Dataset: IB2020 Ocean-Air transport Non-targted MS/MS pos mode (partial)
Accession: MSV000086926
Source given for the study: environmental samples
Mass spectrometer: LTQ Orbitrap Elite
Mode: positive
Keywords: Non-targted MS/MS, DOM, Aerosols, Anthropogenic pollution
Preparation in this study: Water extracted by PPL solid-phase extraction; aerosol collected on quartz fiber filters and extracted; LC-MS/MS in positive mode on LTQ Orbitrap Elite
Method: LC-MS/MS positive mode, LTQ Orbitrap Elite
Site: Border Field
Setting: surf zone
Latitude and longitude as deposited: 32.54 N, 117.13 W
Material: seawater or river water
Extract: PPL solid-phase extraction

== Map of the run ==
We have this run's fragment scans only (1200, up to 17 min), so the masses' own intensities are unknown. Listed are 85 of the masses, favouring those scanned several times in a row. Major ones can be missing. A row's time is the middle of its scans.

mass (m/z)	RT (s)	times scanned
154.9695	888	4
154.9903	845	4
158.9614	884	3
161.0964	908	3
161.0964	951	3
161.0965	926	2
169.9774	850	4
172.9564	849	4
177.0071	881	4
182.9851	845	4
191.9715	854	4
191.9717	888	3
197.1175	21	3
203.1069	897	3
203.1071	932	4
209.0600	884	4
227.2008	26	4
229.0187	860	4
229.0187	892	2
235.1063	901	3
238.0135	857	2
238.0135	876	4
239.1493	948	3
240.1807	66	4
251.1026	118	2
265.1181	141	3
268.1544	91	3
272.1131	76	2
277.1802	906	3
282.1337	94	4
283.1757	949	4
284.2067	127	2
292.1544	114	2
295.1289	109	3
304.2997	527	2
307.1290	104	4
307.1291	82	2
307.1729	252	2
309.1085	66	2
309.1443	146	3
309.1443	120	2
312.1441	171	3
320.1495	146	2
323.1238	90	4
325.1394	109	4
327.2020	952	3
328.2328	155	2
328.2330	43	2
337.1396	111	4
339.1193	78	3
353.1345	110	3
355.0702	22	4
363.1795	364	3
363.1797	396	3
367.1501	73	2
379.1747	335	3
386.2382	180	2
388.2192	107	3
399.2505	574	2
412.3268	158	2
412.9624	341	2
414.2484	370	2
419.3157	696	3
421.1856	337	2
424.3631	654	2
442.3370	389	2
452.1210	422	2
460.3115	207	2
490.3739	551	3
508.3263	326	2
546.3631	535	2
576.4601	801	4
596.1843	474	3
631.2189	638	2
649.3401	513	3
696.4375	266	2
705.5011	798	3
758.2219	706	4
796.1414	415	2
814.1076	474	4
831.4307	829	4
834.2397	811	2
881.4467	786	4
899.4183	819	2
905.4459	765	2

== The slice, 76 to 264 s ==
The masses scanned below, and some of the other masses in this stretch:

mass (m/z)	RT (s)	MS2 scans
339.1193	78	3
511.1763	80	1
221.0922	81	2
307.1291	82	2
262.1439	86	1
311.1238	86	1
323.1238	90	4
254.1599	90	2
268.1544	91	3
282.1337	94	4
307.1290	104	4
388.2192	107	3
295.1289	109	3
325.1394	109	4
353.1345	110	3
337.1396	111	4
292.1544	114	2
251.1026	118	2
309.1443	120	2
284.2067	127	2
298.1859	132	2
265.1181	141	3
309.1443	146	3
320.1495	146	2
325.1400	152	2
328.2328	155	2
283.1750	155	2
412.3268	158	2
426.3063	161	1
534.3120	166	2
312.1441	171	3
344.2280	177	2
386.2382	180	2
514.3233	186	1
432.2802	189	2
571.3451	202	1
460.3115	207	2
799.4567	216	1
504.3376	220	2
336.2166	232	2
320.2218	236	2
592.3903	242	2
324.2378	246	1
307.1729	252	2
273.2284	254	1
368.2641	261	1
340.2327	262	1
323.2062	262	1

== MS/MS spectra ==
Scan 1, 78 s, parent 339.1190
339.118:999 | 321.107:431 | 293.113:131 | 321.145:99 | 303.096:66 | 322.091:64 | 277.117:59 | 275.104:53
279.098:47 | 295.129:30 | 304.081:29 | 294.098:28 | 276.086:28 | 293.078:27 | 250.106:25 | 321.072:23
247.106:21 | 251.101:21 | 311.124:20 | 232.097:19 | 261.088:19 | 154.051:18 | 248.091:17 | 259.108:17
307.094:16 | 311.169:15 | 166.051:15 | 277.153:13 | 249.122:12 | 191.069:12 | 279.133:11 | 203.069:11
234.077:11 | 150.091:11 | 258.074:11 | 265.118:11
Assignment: Likely formula C15H18N2O7 ([M+H]+, ion C15H19N2O7+).
Annotated peaks: 247.106 C13H15N2O3+ loss of C2H4O4; 248.091 C13H14NO4+ loss of C2H5NO3; 250.106 C13H16NO4+ loss of C2H3NO3; 276.086 C14H14NO5+ loss of CH5NO2; 277.117 C14H17N2O4+ loss of CH2O3; 293.113 C14H17N2O5+ loss of CH2O2; 303.096 C15H15N2O5+ loss of 2 H2O; 304.081 C15H14NO6+ loss of H2O + NH3; 321.107 C15H17N2O6+ loss of H2O; 322.091 C15H16NO7+ loss of NH3; 339.118 C15H19N2O7+ precursor

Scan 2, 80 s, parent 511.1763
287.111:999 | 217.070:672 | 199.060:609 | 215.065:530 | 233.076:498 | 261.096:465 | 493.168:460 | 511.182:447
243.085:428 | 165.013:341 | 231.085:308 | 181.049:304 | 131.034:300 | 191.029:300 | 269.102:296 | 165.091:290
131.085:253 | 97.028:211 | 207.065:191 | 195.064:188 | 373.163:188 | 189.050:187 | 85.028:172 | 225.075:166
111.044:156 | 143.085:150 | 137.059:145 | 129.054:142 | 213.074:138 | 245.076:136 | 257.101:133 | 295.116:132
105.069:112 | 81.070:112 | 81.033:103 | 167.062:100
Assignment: By mass alone: 165.091 C10H13O2+, 143.085 C11H11+, 131.085 C10H11+, 131.034 C5H7O4+, 129.054 C6H9O3+, 111.044 C6H7O2+, 105.069 C8H9+, 97.028 C5H5O2+, 85.028 C4H5O2+, 81.070 C6H9+, 81.033 C5H5O+.

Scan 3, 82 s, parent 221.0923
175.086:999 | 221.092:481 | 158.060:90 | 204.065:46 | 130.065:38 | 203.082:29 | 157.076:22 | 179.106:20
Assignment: Tentatively Oxindolylalanine, NC(CC1C(=O)Nc2ccccc21)C(=O)O (C11H12N2O3, [M+H]+). Class: Indoles and derivatives.
Possible structures for C11H12N2O3 [M+H]+ (probability): Oxindolylalanine, NC(CC1C(=O)Nc2ccccc21)C(=O)O: 64%; O=C(O)C1CC2c3ccccc3NOC2N1: 4%; 2-(3-amino-2-oxo-3,4-dihydro-1H-quinolin-4-yl)acetic acid, NC1C(=O)Nc2ccccc2C1CC(=O)O: 4%; O=C(O)C1CC2(O)c3ccccc3NC2N1: 3%; none of these: 25%
Annotated peaks: 158.060 C10H8NO+ loss of CH5NO2; 175.086 C10H11N2O+ loss of CH2O2; 204.065 C11H10NO3+ loss of NH3; 221.092 C11H13N2O3+ precursor

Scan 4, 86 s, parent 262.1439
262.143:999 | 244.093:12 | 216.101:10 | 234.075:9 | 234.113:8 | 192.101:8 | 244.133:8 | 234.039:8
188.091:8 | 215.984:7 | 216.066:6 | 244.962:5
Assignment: Likely calcium adduct ion: CaC9H24N3O3+.

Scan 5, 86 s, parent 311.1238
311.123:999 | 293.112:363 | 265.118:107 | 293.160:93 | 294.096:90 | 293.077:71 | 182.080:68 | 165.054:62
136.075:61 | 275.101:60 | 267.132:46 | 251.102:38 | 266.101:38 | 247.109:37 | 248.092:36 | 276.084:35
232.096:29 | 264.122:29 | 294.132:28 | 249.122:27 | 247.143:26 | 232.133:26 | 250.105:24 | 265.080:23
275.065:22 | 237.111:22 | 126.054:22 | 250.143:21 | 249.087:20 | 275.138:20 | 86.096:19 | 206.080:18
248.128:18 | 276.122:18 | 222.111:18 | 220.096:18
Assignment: Tentatively NC(=O)CCC(NC(Cc1ccc(O)cc1)C(=O)O)C(=O)O or a related isomer (C14H18N2O6, [M+H]+).
Possible structures for C14H18N2O6 [M+H]+ (probability): NC(=O)CCC(NC(Cc1ccc(O)cc1)C(=O)O)C(=O)O: 37%; Glutamyltyrosine, NC(CCC(=O)NC(Cc1ccc(O)cc1)C(=O)O)C(=O)O: 3%; none of these: 60%
Annotated peaks: 86.096 C5H12N+; 126.054 C6H8NO2+; 136.075 C8H10NO+; 165.054 C9H9O3+; 182.080 C9H12NO3+; 206.080 C11H12NO3+; 220.096 C12H14NO3+ loss of C2H5NO3; 222.111 C12H16NO3+ loss of C2H3NO3; 232.096 C13H14NO3+ loss of CH5NO3; 237.111 C13H17O4+ loss of CH2N2O2; 249.087 C12H13N2O4+ loss of C2H6O2; 249.122 C13H17N2O3+ loss of CH2O3; 251.102 C12H15N2O4+ loss of C2H4O2; 265.080 C12H13N2O5+ loss of C2H6O; 266.101 C13H16NO5+ loss of CH3NO; 275.101 C14H15N2O4+ loss of 2 H2O; 293.112 C14H17N2O5+ loss of H2O; 294.096 C14H16NO6+ loss of NH3; 311.123 C14H19N2O6+ precursor

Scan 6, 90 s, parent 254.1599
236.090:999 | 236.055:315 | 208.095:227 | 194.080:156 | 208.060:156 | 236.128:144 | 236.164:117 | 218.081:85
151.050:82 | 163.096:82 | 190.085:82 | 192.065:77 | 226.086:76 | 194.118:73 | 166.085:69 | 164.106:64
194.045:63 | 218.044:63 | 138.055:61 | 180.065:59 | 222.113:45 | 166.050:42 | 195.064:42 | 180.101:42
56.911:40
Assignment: Composition C10H24NO6+; not identified further. A better scan would help confirm this.

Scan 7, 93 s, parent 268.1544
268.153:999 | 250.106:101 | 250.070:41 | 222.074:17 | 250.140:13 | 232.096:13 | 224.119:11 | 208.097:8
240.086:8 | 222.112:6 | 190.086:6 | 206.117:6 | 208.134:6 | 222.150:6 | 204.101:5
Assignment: Ion formula probably C14H22NO4+. This ion alone may not settle the call.

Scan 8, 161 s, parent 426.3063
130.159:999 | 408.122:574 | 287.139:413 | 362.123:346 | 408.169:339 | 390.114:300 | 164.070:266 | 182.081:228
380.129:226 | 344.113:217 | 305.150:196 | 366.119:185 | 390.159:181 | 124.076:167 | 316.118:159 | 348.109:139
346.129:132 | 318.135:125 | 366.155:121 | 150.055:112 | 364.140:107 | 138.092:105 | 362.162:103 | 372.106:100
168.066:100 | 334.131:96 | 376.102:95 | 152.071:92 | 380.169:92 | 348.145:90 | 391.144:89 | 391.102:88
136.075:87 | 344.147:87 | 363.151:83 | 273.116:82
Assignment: By mass alone: 152.071 C8H10NO2+, 136.075 C8H10NO+, 130.159 C8H20N+, 124.076 C7H10NO+.

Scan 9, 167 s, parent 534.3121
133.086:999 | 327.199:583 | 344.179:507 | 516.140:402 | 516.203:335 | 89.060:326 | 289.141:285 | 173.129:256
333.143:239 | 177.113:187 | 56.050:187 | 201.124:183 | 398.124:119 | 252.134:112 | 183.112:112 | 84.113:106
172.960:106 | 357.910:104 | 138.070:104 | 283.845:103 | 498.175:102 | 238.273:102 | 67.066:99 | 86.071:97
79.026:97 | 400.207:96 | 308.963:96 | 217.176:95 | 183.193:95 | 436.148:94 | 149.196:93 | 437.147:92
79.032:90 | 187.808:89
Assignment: By mass alone: 133.086 C6H13O3+, 89.060 C4H9O2+, 86.071 C3H8N3+, 56.050 C3H6N+.

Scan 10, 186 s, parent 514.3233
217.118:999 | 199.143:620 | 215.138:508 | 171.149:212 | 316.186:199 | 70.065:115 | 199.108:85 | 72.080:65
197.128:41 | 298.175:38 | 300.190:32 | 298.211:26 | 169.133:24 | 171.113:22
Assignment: Ranked ion formulas (unconfirmed): C24H44N5O7+, score 0.18. By mass alone: 171.149 C9H19N2O+, 72.080 C4H10N+, 70.065 C4H8N+.

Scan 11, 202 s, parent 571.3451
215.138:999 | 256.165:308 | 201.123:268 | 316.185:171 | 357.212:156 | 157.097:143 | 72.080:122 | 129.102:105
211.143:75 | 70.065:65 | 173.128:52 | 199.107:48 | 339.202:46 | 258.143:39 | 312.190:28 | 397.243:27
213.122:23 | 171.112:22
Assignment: Ranked ion formulas (unconfirmed): C26H47N6O8+, score 0.46. By mass alone: 173.128 C8H17N2O2+, 157.097 C7H13N2O2+, 129.102 C6H13N2O+, 72.080 C4H10N+, 70.065 C4H8N+.

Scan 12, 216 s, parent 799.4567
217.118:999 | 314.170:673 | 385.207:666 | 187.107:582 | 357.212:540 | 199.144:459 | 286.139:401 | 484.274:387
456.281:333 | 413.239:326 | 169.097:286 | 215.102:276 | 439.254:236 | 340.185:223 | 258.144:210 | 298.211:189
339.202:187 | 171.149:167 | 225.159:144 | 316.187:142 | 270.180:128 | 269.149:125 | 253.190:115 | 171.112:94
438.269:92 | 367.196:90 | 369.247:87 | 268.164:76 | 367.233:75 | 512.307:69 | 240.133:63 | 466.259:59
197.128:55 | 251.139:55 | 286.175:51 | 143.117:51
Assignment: By mass alone: 171.149 C9H19N2O+, 171.112 C8H15N2O2+, 169.097 C8H13N2O2+, 143.117 C7H15N2O+.

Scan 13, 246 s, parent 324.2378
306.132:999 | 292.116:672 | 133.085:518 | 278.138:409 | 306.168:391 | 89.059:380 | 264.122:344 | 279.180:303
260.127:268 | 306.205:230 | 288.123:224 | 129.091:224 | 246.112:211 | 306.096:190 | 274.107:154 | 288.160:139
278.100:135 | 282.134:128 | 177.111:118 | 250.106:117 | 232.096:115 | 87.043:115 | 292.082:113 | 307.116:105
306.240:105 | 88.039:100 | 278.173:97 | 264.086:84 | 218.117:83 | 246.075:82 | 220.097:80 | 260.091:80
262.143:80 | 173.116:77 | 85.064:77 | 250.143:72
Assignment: Losses from the precursor: C2H7N to 279.180. By mass alone: 133.085 C6H13O3+, 89.059 C4H9O2+, 88.039 C3H6NO2+, 87.043 C4H7O2+, 85.064 C5H9O+.

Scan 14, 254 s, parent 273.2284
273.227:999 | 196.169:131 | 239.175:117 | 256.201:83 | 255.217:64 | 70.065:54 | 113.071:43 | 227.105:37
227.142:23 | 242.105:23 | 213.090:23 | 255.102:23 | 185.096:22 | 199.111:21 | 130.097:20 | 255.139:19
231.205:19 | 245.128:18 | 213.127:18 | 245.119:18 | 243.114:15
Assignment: Composition C13H29N4O2+; not identified further.
Possible structures for C13H28N4O2 [M+H]+ (probability): CCCCCCCNC(CCCNC(=N)N)C(=O)O: 33%; CCCCCC(C)NC(CCCNC(=N)N)C(=O)O: 11%; none of these: 56%
Annotated peaks: 70.065 C4H8N+; 113.071 C5H9N2O+; 130.097 C5H12N3O+; 196.169 C12H22NO+ loss of CH7N3O; 231.205 C12H27N2O2+ loss of CH2N2; 255.217 C13H27N4O+ loss of H2O; 256.201 C13H26N3O2+ loss of NH3; 273.227 C13H29N4O2+ precursor

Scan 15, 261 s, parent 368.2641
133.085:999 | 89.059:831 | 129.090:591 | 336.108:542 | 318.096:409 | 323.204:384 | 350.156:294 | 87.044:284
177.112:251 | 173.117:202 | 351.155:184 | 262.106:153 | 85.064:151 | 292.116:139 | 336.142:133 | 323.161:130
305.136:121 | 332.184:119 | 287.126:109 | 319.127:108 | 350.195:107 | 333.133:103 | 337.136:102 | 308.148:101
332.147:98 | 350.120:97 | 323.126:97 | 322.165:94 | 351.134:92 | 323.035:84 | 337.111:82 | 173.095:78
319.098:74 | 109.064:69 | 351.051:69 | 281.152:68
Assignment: Likely formula C17H34O7 ([M+NH4]+, ion C17H38NO7+).
Annotated peaks: 85.064 C5H9O+; 87.044 C4H7O2+; 89.059 C4H9O2+; 109.064 C7H9O+; 129.090 C7H13O2+; 133.085 C6H13O3+; 173.095 C12H13O+; 173.117 C9H17O3+; 177.112 C8H17O4+

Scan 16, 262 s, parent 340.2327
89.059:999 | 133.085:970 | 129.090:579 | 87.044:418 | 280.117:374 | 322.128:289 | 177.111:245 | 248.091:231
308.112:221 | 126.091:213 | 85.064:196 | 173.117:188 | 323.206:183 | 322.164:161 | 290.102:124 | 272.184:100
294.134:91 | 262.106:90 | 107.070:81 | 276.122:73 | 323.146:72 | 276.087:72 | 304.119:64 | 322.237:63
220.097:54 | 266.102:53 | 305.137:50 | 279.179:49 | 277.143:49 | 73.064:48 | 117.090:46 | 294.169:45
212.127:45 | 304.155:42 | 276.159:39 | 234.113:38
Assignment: Composition C15H34NO7+; not identified further.
Annotated peaks: 73.064 C4H9O+; 85.064 C5H9O+; 87.044 C4H7O2+; 89.059 C4H9O2+; 107.070 C4H11O3+; 117.090 C6H13O2+; 129.090 C7H13O2+; 133.085 C6H13O3+; 173.117 C9H17O3+; 177.111 C8H17O4+; 272.184 C14H26NO4+; 279.179 C13H27O6+ loss of C2H7NO; 323.206 C15H31O7+ loss of NH3

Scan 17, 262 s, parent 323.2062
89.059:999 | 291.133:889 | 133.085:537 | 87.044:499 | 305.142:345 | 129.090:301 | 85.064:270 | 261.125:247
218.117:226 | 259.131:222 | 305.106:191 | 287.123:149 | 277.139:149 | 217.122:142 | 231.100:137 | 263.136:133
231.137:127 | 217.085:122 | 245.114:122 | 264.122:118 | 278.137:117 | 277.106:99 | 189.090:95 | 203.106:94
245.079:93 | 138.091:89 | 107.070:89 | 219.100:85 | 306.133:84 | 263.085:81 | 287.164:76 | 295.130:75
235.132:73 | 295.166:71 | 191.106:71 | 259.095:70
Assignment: Composition C15H31O7+; not identified further. This ion alone may not settle the call.

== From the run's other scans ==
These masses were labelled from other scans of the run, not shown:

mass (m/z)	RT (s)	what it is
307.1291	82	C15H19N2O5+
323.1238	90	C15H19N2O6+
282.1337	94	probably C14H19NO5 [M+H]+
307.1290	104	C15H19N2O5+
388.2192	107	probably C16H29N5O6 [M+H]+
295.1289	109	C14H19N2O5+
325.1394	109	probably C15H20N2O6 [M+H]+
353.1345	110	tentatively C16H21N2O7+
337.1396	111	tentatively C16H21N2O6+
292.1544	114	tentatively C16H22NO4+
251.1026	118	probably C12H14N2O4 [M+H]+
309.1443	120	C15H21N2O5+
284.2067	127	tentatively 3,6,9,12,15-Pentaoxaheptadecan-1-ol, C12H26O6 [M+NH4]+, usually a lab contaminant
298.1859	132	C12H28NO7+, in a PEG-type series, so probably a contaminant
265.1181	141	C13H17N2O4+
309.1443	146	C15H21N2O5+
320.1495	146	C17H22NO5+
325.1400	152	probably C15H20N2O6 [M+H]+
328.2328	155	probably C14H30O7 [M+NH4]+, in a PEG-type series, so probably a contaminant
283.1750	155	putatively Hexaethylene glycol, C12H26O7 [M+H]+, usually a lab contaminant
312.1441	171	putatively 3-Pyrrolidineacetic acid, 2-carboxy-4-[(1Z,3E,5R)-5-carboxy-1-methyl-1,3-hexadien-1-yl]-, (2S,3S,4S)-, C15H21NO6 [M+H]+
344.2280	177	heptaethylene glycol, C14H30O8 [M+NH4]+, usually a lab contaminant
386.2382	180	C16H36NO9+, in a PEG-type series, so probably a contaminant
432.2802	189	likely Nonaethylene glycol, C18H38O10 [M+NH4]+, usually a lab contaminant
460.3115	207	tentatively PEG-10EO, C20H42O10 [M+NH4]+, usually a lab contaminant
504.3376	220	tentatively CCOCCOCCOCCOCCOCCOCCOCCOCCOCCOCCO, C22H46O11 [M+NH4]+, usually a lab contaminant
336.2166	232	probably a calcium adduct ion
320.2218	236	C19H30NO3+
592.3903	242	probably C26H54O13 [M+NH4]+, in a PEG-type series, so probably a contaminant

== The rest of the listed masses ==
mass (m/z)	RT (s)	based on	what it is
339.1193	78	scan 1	probably C15H18N2O7 [M+H]+
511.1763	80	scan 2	unlabelled
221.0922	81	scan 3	tentatively Oxindolylalanine, C11H12N2O3 [M+H]+
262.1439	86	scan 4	probably a calcium adduct ion
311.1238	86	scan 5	tentatively NC(=O)CCC(NC(Cc1ccc(O)cc1)C(=O)O)C(=O)O or an isomer, C14H18N2O6 [M+H]+
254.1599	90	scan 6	probably C10H24NO6+
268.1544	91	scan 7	tentatively C14H22NO4+
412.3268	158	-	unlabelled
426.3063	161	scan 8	unlabelled
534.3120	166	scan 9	unlabelled
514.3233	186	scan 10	unlabelled
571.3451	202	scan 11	unlabelled
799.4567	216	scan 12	unlabelled
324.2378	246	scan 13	unlabelled
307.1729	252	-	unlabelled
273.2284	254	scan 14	C13H29N4O2+
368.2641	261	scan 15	probably C17H34O7 [M+NH4]+
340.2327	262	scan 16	C15H34NO7+
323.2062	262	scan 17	probably C15H31O7+